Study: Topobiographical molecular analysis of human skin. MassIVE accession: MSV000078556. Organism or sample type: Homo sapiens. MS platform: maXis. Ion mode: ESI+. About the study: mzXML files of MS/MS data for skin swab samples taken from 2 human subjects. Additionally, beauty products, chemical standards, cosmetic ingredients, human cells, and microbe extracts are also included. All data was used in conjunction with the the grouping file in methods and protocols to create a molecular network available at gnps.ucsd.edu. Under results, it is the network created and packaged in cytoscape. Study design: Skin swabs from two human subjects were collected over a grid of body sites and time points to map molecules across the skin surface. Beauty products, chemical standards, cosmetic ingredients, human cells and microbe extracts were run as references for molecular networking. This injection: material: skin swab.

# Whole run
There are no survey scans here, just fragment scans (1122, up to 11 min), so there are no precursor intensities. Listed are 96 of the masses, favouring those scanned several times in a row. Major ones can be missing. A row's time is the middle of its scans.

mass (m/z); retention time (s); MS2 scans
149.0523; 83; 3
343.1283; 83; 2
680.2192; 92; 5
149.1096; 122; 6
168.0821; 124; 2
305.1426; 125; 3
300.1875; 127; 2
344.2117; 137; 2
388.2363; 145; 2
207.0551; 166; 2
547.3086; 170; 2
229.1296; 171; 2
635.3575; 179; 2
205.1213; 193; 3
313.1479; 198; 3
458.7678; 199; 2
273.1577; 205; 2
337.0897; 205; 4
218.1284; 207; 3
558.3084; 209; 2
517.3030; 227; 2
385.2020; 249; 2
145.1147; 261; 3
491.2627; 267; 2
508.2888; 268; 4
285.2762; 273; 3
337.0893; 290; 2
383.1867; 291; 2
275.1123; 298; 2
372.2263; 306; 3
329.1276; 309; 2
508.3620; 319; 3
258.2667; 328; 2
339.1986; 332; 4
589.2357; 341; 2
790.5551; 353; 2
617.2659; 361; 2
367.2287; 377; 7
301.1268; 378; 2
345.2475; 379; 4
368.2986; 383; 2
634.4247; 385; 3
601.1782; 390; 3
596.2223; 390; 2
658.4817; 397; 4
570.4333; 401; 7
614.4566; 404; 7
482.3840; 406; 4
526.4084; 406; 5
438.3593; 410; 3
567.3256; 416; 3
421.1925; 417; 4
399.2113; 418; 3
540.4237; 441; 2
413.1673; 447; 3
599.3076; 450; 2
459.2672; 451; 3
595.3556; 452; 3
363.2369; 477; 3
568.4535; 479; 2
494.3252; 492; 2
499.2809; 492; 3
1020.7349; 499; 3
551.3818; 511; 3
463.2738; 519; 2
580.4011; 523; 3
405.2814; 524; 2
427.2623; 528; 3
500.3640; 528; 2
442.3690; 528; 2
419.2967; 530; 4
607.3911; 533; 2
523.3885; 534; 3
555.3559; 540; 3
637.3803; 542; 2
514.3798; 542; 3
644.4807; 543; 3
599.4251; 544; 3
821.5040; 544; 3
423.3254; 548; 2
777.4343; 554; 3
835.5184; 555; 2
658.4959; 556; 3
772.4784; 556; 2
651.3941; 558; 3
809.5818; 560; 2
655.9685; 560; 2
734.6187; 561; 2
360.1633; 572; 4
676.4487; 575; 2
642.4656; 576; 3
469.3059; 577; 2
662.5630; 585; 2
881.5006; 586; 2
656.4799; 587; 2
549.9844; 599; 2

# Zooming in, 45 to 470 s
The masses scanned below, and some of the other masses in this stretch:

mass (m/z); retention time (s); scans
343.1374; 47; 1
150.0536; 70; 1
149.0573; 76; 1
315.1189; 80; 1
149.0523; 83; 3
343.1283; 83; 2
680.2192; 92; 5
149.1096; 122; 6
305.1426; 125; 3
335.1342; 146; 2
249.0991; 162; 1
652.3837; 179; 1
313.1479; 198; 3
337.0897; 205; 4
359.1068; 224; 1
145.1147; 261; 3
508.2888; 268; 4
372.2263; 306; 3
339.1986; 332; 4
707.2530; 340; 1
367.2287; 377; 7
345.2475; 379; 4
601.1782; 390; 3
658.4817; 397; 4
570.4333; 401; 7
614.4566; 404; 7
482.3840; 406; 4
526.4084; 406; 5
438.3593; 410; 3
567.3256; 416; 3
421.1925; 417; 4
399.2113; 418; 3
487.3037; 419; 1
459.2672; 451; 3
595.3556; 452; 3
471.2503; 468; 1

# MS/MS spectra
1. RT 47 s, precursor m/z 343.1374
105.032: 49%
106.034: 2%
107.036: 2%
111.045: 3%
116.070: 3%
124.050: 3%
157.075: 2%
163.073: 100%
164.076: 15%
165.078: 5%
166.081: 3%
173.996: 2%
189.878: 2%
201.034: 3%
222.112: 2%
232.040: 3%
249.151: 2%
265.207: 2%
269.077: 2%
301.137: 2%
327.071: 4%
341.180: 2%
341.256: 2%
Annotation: Best ion formula, uncertain: C16H23O8+.
Ranked candidates for C16H22O8 [M+H]+:
0.10 O=C(OCCCOC1OC(CO)C(O)C(O)C1O)c1ccccc1 (in silico)
0.90 none of these
Fragment ions:
105.032 C7H5O+
163.073 C10H11O2+

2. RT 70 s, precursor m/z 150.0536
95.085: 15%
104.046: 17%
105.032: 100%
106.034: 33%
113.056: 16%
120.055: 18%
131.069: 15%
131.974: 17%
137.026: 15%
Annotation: Best ion formula, uncertain: C8H8NO2+. A better scan would help confirm this.

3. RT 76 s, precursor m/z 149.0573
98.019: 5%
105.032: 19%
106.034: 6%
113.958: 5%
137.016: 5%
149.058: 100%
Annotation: Best ion formula, uncertain: C7H10NaO2+.

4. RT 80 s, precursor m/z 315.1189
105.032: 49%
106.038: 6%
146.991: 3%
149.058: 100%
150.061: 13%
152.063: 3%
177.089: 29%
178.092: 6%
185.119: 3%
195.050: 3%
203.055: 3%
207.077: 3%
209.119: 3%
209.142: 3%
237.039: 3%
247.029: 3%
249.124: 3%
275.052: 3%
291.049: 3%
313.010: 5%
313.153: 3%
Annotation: Tentatively Diethylene glycol dibenzoate, O=C(OCCOCCOC(=O)c1ccccc1)c1ccccc1 or a related isomer (C18H18O5, [M+H]+). A better scan would help confirm this.
Ranked candidates for C18H18O5 [M+H]+:
0.27 Diethylene glycol dibenzoate, O=C(OCCOCCOC(=O)c1ccccc1)c1ccccc1
0.73 none of these
Fragment ions:
105.032 C7H5O+
149.058 C9H9O2+
177.089 C11H13O2+

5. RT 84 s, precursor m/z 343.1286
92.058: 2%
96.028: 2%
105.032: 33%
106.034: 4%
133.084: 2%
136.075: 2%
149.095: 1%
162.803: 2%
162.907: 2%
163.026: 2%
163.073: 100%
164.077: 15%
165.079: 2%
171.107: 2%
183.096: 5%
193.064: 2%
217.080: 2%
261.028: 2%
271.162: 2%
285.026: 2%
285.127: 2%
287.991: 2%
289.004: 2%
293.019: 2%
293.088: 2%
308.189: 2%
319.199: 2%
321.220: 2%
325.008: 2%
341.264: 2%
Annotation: Best ion formula, uncertain: C13H24N2NaO5S+. This spectrum alone may not be enough to confirm it.

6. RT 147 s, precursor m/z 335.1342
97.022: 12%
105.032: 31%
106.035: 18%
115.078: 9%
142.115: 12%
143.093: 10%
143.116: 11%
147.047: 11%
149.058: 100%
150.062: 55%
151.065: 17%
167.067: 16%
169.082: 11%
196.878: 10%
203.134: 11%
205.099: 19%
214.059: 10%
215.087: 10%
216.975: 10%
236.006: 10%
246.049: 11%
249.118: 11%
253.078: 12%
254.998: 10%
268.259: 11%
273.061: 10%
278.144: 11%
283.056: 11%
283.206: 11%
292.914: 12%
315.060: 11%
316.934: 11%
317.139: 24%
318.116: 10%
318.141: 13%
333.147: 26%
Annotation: Best ion formula, uncertain: C14H23O9+. Another ion of the same compound would help confirm this.

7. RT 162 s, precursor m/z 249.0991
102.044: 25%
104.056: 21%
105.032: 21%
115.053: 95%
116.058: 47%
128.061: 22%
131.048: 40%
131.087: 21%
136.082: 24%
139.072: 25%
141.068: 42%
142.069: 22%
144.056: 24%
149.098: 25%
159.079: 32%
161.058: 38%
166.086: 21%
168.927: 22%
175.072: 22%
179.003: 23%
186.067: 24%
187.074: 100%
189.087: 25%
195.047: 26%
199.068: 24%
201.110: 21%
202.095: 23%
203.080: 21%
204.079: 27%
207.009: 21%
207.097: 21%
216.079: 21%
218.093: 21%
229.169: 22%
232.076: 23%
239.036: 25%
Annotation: Best ion formula, uncertain: C10H17O7+. A better scan would help confirm this.

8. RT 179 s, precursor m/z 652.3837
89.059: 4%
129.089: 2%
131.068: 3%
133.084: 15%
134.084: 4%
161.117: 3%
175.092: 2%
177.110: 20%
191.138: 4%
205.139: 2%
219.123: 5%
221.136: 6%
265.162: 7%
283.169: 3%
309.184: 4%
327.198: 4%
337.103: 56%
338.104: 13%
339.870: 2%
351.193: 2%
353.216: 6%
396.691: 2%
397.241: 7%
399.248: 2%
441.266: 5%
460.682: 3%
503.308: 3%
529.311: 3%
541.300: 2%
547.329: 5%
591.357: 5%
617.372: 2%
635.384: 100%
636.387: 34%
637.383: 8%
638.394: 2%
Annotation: Best ion formula, uncertain: C31H58NO13+. This spectrum alone may not be enough to confirm it.
Fragment ions:
89.059 C4H9O2+
133.084 C6H13O3+
177.110 C8H17O4+
219.123 C10H19O5+
221.136 C10H21O5+
265.162 C12H25O6+
309.184 C21H25O2+
353.216 C16H33O8+
397.241 C18H37O9+
441.266 C20H41O10+
547.329 C24H51O13+

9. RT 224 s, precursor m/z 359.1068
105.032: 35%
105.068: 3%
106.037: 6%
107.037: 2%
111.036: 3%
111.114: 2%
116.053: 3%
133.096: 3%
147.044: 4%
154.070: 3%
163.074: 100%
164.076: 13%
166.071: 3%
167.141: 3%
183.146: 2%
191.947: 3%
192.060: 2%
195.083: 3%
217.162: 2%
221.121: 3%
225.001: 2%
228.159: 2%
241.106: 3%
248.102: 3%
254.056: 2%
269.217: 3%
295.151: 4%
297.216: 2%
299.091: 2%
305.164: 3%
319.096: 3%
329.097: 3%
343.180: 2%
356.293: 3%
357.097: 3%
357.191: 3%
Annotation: Best ion formula, uncertain: C13H24N2NaO4S2+. This spectrum alone may not be enough to confirm it.

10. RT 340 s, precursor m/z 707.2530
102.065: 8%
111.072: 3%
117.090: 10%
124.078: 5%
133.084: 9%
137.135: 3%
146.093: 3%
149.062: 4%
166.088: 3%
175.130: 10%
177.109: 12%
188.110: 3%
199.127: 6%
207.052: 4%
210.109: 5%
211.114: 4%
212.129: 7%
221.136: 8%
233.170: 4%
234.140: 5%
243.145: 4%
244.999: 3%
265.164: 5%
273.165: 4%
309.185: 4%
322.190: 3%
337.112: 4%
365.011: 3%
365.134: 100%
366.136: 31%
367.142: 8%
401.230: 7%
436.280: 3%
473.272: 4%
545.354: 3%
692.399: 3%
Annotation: Best ion formula, uncertain: C32H44NaO16+. A better scan would help confirm this.
Fragment ions:
117.090 C6H13O2+
133.084 C6H13O3+
175.130 C9H19O3+
177.109 C8H17O4+
221.136 C10H21O5+
265.164 C12H25O6+

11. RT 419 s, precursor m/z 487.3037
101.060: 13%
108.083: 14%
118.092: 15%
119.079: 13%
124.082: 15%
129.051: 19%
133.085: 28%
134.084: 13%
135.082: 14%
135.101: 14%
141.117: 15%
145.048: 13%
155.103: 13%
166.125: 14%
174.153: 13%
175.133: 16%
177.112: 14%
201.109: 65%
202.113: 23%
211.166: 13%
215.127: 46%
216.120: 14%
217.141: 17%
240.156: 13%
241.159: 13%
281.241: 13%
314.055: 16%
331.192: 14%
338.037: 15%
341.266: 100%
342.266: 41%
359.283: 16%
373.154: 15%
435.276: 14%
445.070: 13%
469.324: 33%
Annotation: Best ion formula, uncertain: C24H48KO7+. Another ion of the same compound would help confirm this.

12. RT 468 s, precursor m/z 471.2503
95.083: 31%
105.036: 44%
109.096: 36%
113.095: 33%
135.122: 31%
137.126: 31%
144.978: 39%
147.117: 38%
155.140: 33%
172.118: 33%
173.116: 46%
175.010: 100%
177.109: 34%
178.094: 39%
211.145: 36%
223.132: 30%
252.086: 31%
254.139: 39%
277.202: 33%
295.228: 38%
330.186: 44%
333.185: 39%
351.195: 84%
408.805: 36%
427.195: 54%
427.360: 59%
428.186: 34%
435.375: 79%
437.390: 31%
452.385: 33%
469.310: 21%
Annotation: Best ion formula, uncertain: C29H36NaO4+.

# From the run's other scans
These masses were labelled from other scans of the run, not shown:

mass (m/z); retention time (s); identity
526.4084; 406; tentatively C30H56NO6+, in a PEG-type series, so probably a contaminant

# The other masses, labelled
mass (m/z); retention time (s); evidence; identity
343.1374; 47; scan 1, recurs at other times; tentatively C16H23O8+ (perhaps background, or a peak's tail)
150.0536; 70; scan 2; tentatively C8H8NO2+
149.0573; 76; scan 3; tentatively C7H10NaO2+
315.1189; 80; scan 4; tentatively Diethylene glycol dibenzoate or an isomer, C18H18O5 [M+H]+, usually a lab contaminant
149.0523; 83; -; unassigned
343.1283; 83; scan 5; tentatively C13H24N2NaO5S+
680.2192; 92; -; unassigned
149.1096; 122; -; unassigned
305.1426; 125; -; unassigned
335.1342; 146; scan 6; tentatively C14H23O9+
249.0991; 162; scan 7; tentatively C10H17O7+
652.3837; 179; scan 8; tentatively C31H58NO13+, in a PEG-type series, so probably a contaminant
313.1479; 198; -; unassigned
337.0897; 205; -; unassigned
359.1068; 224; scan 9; tentatively C13H24N2NaO4S2+
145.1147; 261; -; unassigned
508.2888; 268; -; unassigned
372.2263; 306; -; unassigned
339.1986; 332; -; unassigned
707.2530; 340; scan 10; tentatively C32H44NaO16+
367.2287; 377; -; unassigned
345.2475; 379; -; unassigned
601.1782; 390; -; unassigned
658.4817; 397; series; probably an ethoxylated polymer, in a series with steps of C2H4O
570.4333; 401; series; probably an ethoxylated polymer, in a series with steps of C2H4O
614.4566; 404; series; probably an ethoxylated polymer, in a series with steps of C2H4O
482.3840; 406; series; probably an ethoxylated polymer, in a series with steps of C2H4O
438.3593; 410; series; probably an ethoxylated polymer, in a series with steps of C2H4O
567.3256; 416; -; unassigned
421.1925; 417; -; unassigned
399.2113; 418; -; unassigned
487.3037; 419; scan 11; tentatively C24H48KO7+
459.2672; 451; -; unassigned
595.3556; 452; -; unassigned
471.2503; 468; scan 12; tentatively C29H36NaO4+